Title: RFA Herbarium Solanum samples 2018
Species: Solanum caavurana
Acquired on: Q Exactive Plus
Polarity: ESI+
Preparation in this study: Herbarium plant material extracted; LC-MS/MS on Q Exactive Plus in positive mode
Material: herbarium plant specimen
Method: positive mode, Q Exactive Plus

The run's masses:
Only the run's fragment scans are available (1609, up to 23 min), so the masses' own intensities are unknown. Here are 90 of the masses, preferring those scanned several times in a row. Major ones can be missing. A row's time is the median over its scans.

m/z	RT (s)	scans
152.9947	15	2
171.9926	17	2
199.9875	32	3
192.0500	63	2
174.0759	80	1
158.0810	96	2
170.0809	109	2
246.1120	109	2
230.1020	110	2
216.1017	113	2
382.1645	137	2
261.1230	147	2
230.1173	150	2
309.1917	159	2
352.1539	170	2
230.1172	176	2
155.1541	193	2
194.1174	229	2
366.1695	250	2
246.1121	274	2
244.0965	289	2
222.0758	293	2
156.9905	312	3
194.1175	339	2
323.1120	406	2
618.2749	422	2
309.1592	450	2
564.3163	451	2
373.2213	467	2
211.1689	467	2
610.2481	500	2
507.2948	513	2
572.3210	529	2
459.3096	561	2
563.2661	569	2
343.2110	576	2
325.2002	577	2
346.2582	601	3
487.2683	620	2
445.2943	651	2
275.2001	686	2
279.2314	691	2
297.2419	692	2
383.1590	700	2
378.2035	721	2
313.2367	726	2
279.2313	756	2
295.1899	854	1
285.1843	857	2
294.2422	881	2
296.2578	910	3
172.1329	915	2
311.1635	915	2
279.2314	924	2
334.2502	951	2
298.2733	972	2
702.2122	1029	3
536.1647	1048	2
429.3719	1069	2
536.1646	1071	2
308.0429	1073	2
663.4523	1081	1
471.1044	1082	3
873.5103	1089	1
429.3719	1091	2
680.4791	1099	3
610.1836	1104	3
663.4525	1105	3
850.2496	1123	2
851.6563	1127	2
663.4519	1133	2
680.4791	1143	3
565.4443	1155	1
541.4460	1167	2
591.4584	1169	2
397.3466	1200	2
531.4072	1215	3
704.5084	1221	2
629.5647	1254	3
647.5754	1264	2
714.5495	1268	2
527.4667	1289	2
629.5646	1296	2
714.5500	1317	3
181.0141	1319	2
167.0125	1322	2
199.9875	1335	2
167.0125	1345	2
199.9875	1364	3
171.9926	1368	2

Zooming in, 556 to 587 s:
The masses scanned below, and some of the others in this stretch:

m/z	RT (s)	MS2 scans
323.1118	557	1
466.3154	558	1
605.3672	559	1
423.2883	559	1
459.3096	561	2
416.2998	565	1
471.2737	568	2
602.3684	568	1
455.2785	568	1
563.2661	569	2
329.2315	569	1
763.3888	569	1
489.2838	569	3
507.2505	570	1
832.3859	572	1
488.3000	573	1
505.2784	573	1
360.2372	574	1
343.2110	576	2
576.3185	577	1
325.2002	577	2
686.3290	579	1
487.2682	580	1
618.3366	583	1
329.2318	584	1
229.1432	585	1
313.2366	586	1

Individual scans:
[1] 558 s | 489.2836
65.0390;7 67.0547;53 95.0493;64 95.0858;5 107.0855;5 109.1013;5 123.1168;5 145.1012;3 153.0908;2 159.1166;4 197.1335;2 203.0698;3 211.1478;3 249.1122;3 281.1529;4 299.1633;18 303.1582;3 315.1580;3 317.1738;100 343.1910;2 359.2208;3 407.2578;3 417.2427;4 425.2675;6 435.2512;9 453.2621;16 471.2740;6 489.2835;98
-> Likely formula C28H40O7 ([M+H]+, ion C28H41O7+).
Ranked candidates for C28H40O7 [M+H]+: Viscosalactone B, CC1=C(CO)C(=O)OC(C(C)C2CCC3C4CC5OC56C(O)C(O)CC(=O)C6(C)C4CCC23C)C1, p=0.11; CC1=C(CO)C(=O)OC(C(C)C2CCC3(O)C4CC5OC56CC(O)CC(=O)C6(C)C4CCC23C)C1, p=0.05; CC1=C(CO)C(=O)OC(C(C)C2CCC3C4CC5OC56C(O)CCC(=O)C6(CO)C4CCC23C)C1, p=0.04; none of these, p=0.80
Assigned peaks: m/z 489.2835 C28H41O7+ (precursor); m/z 471.2740 C28H39O6+ (H2O lost); m/z 453.2621 C28H37O5+ (2 H2O lost); m/z 435.2512 C28H35O4+ (3 H2O lost); m/z 425.2675 C27H37O4+ (CH2O2 + H2O lost); m/z 317.1738 C19H25O4+; m/z 299.1633 C19H23O3+; m/z 281.1529 C19H21O2+; m/z 123.1168 C9H15+; m/z 109.1013 C8H13+; m/z 107.0855 C8H11+; m/z 95.0858 C7H11+; m/z 95.0493 C6H7O+; m/z 67.0547 C5H7+; m/z 65.0390 C5H5+

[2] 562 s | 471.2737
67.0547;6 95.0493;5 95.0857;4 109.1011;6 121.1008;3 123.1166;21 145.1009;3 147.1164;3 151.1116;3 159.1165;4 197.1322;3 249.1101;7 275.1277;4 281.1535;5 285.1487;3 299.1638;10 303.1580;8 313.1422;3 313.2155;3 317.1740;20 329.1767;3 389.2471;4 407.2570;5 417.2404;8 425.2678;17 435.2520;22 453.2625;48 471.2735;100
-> Composition C28H39O6+; not identified further.
Assigned peaks: m/z 471.2735 C28H39O6+ (precursor); m/z 453.2625 C28H37O5+ (H2O lost); m/z 435.2520 C28H35O4+ (2 H2O lost); m/z 425.2678 C27H37O4+ (CH2O2 lost); m/z 407.2570 C27H35O3+ (CH2O2 + H2O lost); m/z 389.2471 C27H33O2+; m/z 317.1740 C19H25O4+; m/z 313.2155 C21H29O2+; m/z 313.1422 C19H21O4+; m/z 303.1580 C18H23O4+; m/z 299.1638 C19H23O3+; m/z 285.1487 C18H21O3+; m/z 281.1535 C19H21O2+; m/z 275.1277 C16H19O4+; m/z 197.1322 C15H17+; m/z 159.1165 C12H15+; m/z 151.1116 C10H15O+; m/z 147.1164 C11H15+; m/z 145.1009 C11H13+; m/z 123.1166 C9H15+; m/z 121.1008 C9H13+; m/z 109.1011 C8H13+; m/z 95.0857 C7H11+; m/z 95.0493 C6H7O+; m/z 67.0547 C5H7+

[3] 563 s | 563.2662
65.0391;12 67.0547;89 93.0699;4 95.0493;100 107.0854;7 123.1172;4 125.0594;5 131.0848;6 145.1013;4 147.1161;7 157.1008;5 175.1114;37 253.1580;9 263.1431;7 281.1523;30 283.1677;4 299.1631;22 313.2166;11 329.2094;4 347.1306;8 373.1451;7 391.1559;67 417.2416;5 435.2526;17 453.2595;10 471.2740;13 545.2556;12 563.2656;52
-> Precursor loses H2O to 545.2556. Fragments with one fitting formula: 157.1008 C12H13+, 125.0594 C7H9O2+, 107.0854 C8H11+, 95.0493 C6H7O+.

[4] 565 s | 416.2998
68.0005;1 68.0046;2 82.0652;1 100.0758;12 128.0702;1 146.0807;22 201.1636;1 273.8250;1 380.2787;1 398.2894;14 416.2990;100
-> Best ion formula, uncertain: C22H42NO6+.
Assigned peaks: m/z 416.2990 C22H42NO6+ (precursor); m/z 398.2894 C22H40NO5+ (H2O lost); m/z 146.0807 C6H12NO3+; m/z 100.0758 C5H10NO+

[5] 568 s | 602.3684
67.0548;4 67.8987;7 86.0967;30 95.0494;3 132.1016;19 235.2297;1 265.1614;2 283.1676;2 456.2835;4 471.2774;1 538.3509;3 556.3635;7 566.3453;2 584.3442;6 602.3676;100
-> Precursor loses CH2O2 to 556.3635. Fragments with one fitting formula: 132.1016 C6H14NO2+, 95.0494 C6H7O+, 86.0967 C5H12N+.

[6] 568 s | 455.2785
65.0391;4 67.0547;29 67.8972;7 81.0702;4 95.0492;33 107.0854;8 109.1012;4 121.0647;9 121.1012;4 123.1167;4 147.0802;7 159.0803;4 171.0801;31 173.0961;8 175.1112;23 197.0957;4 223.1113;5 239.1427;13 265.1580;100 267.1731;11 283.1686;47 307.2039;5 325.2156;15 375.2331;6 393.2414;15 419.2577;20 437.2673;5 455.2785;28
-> Composition C28H39O5+; not identified further.
Assigned peaks: m/z 455.2785 C28H39O5+ (precursor); m/z 437.2673 C28H37O4+ (H2O lost); m/z 419.2577 C28H35O3+ (2 H2O lost); m/z 393.2414 C26H33O3+ (C2H6O2 lost); m/z 325.2156 C22H29O2+; m/z 283.1686 C19H23O2+; m/z 267.1731 C19H23O+; m/z 265.1580 C19H21O+; m/z 239.1427 C17H19O+; m/z 223.1113 C16H15O+; m/z 175.1112 C12H15O+; m/z 173.0961 C12H13O+; m/z 171.0801 C12H11O+; m/z 147.0802 C10H11O+; m/z 123.1167 C9H15+; m/z 121.0647 C8H9O+; m/z 109.1012 C8H13+; m/z 107.0854 C8H11+; m/z 95.0492 C6H7O+; m/z 81.0702 C6H9+; m/z 67.0547 C5H7+

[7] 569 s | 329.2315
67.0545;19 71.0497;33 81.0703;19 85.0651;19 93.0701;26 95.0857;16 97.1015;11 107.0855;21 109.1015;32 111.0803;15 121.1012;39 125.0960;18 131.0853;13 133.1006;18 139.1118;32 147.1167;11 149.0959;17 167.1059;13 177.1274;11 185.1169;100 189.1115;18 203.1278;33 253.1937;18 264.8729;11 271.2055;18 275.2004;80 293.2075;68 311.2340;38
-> Composition C18H33O5+; not identified further.
Assigned peaks: m/z 275.2004 C18H27O2+ (3 H2O lost); m/z 203.1278 C10H19O4+; m/z 189.1115 C9H17O4+; m/z 185.1169 C10H17O3+; m/z 177.1274 C12H17O+; m/z 167.1059 C10H15O2+; m/z 149.0959 C10H13O+; m/z 147.1167 C11H15+; m/z 139.1118 C9H15O+; m/z 133.1006 C10H13+; m/z 131.0853 C10H11+; m/z 125.0960 C8H13O+; m/z 121.1012 C9H13+; m/z 111.0803 C7H11O+; m/z 109.1015 C8H13+; m/z 107.0855 C8H11+; m/z 97.1015 C7H13+; m/z 95.0857 C7H11+; m/z 93.0701 C7H9+; m/z 85.0651 C5H9O+; m/z 81.0703 C6H9+; m/z 71.0497 C4H7O+; m/z 67.0545 C5H7+

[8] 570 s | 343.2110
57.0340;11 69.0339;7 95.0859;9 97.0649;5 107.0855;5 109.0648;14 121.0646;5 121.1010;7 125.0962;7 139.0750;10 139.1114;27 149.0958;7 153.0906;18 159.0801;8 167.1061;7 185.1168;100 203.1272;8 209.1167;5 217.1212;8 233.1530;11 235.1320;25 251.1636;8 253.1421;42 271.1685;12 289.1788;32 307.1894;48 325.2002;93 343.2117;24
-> Composition C18H31O6+; not identified further.
Assigned peaks: m/z 343.2117 C18H31O6+ (precursor); m/z 325.2002 C18H29O5+ (H2O lost); m/z 307.1894 C18H27O4+ (2 H2O lost); m/z 289.1788 C18H25O3+ (3 H2O lost); m/z 271.1685 C18H23O2+; m/z 251.1636 C15H23O3+ (C3H8O3 lost); m/z 233.1530 C15H21O2+; m/z 209.1167 C12H17O3+; m/z 203.1272 C10H19O4+; m/z 185.1168 C10H17O3+; m/z 167.1061 C10H15O2+; m/z 159.0801 C11H11O+; m/z 153.0906 C9H13O2+; m/z 149.0958 C10H13O+; m/z 139.1114 C9H15O+; m/z 139.0750 C8H11O2+; m/z 125.0962 C8H13O+; m/z 121.1010 C9H13+; m/z 121.0646 C8H9O+; m/z 109.0648 C7H9O+; m/z 107.0855 C8H11+; m/z 97.0649 C6H9O+; m/z 95.0859 C7H11+; m/z 69.0339 C4H5O+; m/z 57.0340 C3H5O+

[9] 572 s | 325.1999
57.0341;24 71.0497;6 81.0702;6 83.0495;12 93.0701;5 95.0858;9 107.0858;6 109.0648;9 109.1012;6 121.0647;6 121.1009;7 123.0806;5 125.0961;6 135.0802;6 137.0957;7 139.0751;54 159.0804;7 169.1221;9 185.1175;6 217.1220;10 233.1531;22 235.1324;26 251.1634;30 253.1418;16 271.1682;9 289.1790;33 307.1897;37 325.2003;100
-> Composition C18H29O5+; not identified further.
Assigned peaks: m/z 325.2003 C18H29O5+ (precursor); m/z 307.1897 C18H27O4+ (H2O lost); m/z 289.1790 C18H25O3+ (2 H2O lost); m/z 271.1682 C18H23O2+ (3 H2O lost); m/z 251.1634 C15H23O3+ (C3H6O2 lost); m/z 235.1324 C14H19O3+ (C4H10O2 lost); m/z 233.1531 C15H21O2+ (C3H8O3 lost); m/z 185.1175 C10H17O3+; m/z 169.1221 C10H17O2+; m/z 159.0804 C11H11O+; m/z 139.0751 C8H11O2+; m/z 137.0957 C9H13O+; m/z 135.0802 C9H11O+; m/z 125.0961 C8H13O+; m/z 123.0806 C8H11O+; m/z 121.1009 C9H13+; m/z 121.0647 C8H9O+; m/z 109.1012 C8H13+; m/z 109.0648 C7H9O+; m/z 107.0858 C8H11+; m/z 95.0858 C7H11+; m/z 93.0701 C7H9+; m/z 83.0495 C5H7O+; m/z 81.0702 C6H9+; m/z 71.0497 C4H7O+; m/z 57.0341 C3H5O+

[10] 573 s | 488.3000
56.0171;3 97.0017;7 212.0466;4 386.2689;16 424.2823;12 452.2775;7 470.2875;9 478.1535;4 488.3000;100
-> Best ion formula, uncertain: C28H42NO6+.
Assigned peaks: m/z 488.3000 C28H42NO6+ (precursor); m/z 424.2823 C24H40O6+•; m/z 386.2689 C24H36NO3+; m/z 212.0466 C13H8O3+•

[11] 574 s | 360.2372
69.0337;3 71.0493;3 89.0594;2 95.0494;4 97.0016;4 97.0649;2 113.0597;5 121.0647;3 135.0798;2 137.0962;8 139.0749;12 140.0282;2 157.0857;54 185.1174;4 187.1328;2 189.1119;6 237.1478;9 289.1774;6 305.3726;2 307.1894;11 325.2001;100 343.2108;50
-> Composition C18H34NO6+; not identified further.
Assigned peaks: m/z 343.2108 C18H31O6+ (NH3 lost); m/z 325.2001 C18H29O5+ (H2O + NH3 lost); m/z 307.1894 C18H27O4+ (2 H2O + NH3 lost); m/z 189.1119 C9H17O4+; m/z 157.0857 C8H13O3+; m/z 139.0749 C8H11O2+; m/z 137.0962 C9H13O+; m/z 113.0597 C6H9O2+; m/z 95.0494 C6H7O+

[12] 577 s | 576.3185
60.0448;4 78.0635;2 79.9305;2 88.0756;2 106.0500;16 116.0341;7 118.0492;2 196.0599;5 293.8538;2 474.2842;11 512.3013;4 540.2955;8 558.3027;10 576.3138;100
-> Fragments with one fitting formula: 116.0341 C4H6NO3+, 106.0500 C3H8NO3+, 88.0756 C4H10NO+.

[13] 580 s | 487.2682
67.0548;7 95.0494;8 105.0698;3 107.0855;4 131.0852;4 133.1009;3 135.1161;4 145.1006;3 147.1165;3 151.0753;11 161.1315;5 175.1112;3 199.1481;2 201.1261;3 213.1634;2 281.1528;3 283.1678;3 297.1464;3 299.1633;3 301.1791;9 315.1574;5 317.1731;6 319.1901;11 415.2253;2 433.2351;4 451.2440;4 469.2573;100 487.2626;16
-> Composition C28H39O7+; not identified further.
Assigned peaks: m/z 469.2573 C28H37O6+ (H2O lost); m/z 319.1901 C19H27O4+; m/z 301.1791 C19H25O3+; m/z 161.1315 C12H17+; m/z 151.0753 C9H11O2+; m/z 95.0494 C6H7O+; m/z 67.0548 C5H7+

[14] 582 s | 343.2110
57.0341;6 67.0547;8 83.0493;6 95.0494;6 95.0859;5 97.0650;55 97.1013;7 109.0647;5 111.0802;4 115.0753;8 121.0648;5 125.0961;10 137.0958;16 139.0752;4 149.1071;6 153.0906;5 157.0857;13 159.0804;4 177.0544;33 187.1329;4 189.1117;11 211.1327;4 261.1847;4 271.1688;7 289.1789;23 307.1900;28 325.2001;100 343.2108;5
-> Likely formula C18H30O6 ([M+H]+, ion C18H31O6+).
Assigned peaks: m/z 343.2108 C18H31O6+ (precursor); m/z 325.2001 C18H29O5+ (H2O lost); m/z 307.1900 C18H27O4+ (2 H2O lost); m/z 289.1789 C18H25O3+ (3 H2O lost); m/z 271.1688 C18H23O2+; m/z 261.1847 C17H25O2+; m/z 211.1327 C12H19O3+; m/z 189.1117 C9H17O4+; m/z 187.1329 C10H19O3+; m/z 177.0544 C10H9O3+; m/z 159.0804 C11H11O+; m/z 157.0857 C8H13O3+; m/z 153.0906 C9H13O2+; m/z 139.0752 C8H11O2+; m/z 137.0958 C9H13O+; m/z 125.0961 C8H13O+; m/z 121.0648 C8H9O+; m/z 115.0753 C6H11O2+; m/z 111.0802 C7H11O+; m/z 109.0647 C7H9O+; m/z 97.1013 C7H13+; m/z 97.0650 C6H9O+; m/z 95.0859 C7H11+; m/z 95.0494 C6H7O+; m/z 83.0493 C5H7O+; m/z 67.0547 C5H7+; m/z 57.0341 C3H5O+

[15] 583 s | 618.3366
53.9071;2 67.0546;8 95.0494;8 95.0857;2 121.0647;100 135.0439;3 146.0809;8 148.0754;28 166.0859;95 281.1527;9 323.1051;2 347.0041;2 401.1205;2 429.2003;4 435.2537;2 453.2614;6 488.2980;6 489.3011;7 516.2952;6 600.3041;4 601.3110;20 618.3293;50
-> Candidate ion formulas, none certain: C32H48N3O9+ 0.40; C33H52N3O4S2+ 0.08. Precursor loses NH3 to 601.3110. Fragments with one fitting formula: 146.0809 C6H12NO3+, 121.0647 C8H9O+, 95.0494 C6H7O+.

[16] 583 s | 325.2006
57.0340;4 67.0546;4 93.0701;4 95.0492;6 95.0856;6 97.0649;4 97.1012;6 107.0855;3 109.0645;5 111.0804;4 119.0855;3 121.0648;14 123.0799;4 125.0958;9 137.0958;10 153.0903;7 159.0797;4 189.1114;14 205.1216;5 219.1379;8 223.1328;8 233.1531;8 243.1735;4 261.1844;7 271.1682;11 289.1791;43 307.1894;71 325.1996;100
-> Comes out with scan 14, and the two masses fit one molecule, C18H30O6, as [M+H]+ there and [M+H-H2O]+ here. The ion is then C18H29O5+.
Assigned peaks: m/z 325.1996 C18H29O5+ (precursor); m/z 307.1894 C18H27O4+ (H2O lost); m/z 289.1791 C18H25O3+ (2 H2O lost); m/z 271.1682 C18H23O2+ (3 H2O lost); m/z 261.1844 C17H25O2+ (CH2O2 + H2O lost); m/z 243.1735 C17H23O+; m/z 233.1531 C15H21O2+ (C3H8O3 lost); m/z 223.1328 C13H19O3+; m/z 219.1379 C14H19O2+; m/z 205.1216 C13H17O2+; m/z 189.1114 C9H17O4+; m/z 159.0797 C11H11O+; m/z 153.0903 C9H13O2+; m/z 137.0958 C9H13O+; m/z 125.0958 C8H13O+; m/z 123.0799 C8H11O+; m/z 121.0648 C8H9O+; m/z 119.0855 C9H11+; m/z 111.0804 C7H11O+; m/z 109.0645 C7H9O+; m/z 107.0855 C8H11+; m/z 97.1012 C7H13+; m/z 97.0649 C6H9O+; m/z 95.0856 C7H11+; m/z 95.0492 C6H7O+; m/z 93.0701 C7H9+; m/z 67.0546 C5H7+; m/z 57.0340 C3H5O+

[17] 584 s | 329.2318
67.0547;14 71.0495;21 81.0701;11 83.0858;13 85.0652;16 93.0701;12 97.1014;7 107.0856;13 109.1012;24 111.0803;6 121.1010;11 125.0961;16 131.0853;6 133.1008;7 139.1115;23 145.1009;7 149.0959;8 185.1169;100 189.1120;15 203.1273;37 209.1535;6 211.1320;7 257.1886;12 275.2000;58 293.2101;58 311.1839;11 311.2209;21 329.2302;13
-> Composition C18H33O5+; not identified further.
Assigned peaks: m/z 329.2302 C18H33O5+ (precursor); m/z 311.2209 C18H31O4+ (H2O lost); m/z 293.2101 C18H29O3+ (2 H2O lost); m/z 275.2000 C18H27O2+ (3 H2O lost); m/z 211.1320 C12H19O3+; m/z 209.1535 C13H21O2+; m/z 203.1273 C10H19O4+; m/z 189.1120 C9H17O4+; m/z 185.1169 C10H17O3+; m/z 149.0959 C10H13O+; m/z 145.1009 C11H13+; m/z 139.1115 C9H15O+; m/z 133.1008 C10H13+; m/z 131.0853 C10H11+; m/z 125.0961 C8H13O+; m/z 121.1010 C9H13+; m/z 111.0803 C7H11O+; m/z 109.1012 C8H13+; m/z 107.0856 C8H11+; m/z 97.1014 C7H13+; m/z 93.0701 C7H9+; m/z 85.0652 C5H9O+; m/z 83.0858 C6H11+; m/z 81.0701 C6H9+; m/z 71.0495 C4H7O+; m/z 67.0547 C5H7+

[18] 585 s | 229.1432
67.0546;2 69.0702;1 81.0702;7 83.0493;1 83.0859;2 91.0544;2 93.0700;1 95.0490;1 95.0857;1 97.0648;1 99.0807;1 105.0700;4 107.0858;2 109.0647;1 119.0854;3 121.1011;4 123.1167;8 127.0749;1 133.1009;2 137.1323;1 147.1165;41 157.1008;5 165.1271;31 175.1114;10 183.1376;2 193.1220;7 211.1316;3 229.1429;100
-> C12H20O4, [M+H]+: FA 12:2;O2 or an isomer (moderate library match).
Assigned peaks: m/z 229.1429 C12H21O4+ (precursor); m/z 193.1220 C12H17O2+ (2 H2O lost); m/z 183.1376 C11H19O2+ (CH2O2 lost); m/z 175.1114 C12H15O+ (3 H2O lost); m/z 165.1271 C11H17O+ (CH2O2 + H2O lost); m/z 157.1008 C12H13+; m/z 147.1165 C11H15+; m/z 137.1323 C10H17+ (C2H4O4 lost); m/z 133.1009 C10H13+; m/z 127.0749 C7H11O2+; m/z 123.1167 C9H15+; m/z 121.1011 C9H13+; m/z 119.0854 C9H11+; m/z 109.0647 C7H9O+; m/z 107.0858 C8H11+; m/z 105.0700 C8H9+; m/z 99.0807 C6H11O+; m/z 97.0648 C6H9O+; m/z 95.0857 C7H11+; m/z 95.0490 C6H7O+; m/z 93.0700 C7H9+; m/z 91.0544 C7H7+; m/z 83.0859 C6H11+; m/z 83.0493 C5H7O+; m/z 81.0702 C6H9+; m/z 69.0702 C5H9+; m/z 67.0546 C5H7+

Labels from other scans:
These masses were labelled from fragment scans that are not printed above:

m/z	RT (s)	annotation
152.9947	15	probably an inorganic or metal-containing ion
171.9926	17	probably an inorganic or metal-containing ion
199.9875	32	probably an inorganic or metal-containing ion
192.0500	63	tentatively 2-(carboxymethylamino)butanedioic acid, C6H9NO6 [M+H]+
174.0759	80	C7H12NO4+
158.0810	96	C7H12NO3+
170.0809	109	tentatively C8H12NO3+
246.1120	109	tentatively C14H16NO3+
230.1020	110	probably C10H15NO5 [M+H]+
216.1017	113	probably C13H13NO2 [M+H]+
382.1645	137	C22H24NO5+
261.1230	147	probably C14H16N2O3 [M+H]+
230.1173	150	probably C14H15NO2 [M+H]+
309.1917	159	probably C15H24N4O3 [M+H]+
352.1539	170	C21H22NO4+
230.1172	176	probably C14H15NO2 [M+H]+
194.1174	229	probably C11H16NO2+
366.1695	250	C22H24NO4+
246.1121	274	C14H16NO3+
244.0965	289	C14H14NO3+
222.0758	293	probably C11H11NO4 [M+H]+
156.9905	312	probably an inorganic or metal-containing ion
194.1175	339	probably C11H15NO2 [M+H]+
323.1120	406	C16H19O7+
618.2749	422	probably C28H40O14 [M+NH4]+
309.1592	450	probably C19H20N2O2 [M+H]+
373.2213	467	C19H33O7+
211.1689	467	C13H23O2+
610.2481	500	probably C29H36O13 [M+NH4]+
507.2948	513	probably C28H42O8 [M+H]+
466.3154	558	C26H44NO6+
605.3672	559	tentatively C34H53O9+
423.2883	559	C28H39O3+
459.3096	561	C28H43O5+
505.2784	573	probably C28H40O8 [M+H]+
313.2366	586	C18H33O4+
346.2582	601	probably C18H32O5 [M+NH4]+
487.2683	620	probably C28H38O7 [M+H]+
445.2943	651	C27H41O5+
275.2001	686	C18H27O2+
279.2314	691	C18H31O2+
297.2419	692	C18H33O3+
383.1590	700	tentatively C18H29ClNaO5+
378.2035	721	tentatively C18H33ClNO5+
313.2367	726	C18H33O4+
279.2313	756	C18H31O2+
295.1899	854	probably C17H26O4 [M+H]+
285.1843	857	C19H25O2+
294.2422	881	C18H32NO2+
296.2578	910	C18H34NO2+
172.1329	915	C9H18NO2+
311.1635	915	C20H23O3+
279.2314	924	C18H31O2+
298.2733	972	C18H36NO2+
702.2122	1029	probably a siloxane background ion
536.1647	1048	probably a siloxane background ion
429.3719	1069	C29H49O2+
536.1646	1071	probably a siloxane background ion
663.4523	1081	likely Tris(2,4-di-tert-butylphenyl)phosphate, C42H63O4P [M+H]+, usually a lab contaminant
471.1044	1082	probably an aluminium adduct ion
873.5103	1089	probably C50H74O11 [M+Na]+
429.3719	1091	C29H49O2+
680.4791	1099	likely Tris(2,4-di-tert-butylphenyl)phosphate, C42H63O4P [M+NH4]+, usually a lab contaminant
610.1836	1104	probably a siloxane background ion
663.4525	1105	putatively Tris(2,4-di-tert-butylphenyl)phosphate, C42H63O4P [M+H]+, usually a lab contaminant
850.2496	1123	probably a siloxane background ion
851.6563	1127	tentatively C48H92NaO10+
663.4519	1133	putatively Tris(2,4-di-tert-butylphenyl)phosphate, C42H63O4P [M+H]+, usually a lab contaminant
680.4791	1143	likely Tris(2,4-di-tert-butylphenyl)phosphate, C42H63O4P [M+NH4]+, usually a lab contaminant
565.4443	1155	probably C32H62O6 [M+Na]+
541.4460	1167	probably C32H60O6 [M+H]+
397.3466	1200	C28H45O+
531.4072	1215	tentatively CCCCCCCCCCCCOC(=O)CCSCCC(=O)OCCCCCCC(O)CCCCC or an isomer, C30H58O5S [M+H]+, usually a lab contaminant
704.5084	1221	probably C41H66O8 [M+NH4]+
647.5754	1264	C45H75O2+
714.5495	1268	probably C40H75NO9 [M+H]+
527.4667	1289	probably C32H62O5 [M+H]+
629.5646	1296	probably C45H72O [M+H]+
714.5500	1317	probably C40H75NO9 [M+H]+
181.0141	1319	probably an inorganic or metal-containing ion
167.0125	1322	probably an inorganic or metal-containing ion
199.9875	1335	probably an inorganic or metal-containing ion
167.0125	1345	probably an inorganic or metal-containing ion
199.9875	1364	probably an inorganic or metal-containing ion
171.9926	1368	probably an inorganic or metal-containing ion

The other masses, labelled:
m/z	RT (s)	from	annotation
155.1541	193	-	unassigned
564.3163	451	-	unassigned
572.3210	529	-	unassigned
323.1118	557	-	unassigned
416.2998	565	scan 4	tentatively C22H42NO6+
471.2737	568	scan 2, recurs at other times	C28H39O6+ (perhaps background, or a peak's tail)
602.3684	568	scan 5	unassigned
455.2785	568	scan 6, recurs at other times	C28H39O5+ (perhaps background, or a peak's tail)
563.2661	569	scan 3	unassigned
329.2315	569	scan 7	C18H33O5+
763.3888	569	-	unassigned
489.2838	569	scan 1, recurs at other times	probably C28H40O7 [M+H]+ (perhaps background, or a peak's tail)
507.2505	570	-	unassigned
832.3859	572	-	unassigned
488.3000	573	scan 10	tentatively C28H42NO6+
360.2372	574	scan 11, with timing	probably [M+NH4]+ of the molecule that gives 343.2110 (C18H30O6)
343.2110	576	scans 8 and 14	probably C18H30O6 [M+H]+
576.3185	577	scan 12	unassigned
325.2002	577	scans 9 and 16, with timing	probably [M+H-H2O]+ of the molecule that gives 343.2110 (C18H30O6)
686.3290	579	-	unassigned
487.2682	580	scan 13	C28H39O7+
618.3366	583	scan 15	unassigned
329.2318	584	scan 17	C18H33O5+
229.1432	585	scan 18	tentatively FA 12:2;O2 or an isomer, C12H20O4 [M+H]+
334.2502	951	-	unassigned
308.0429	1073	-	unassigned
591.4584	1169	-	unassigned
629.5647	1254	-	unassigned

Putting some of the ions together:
- At 576 s, 3 masses probably come from one molecule, C18H30O6: 343.2110 [M+H]+, 360.2372 [M+NH4]+ and 325.2002 [M+H-H2O]+.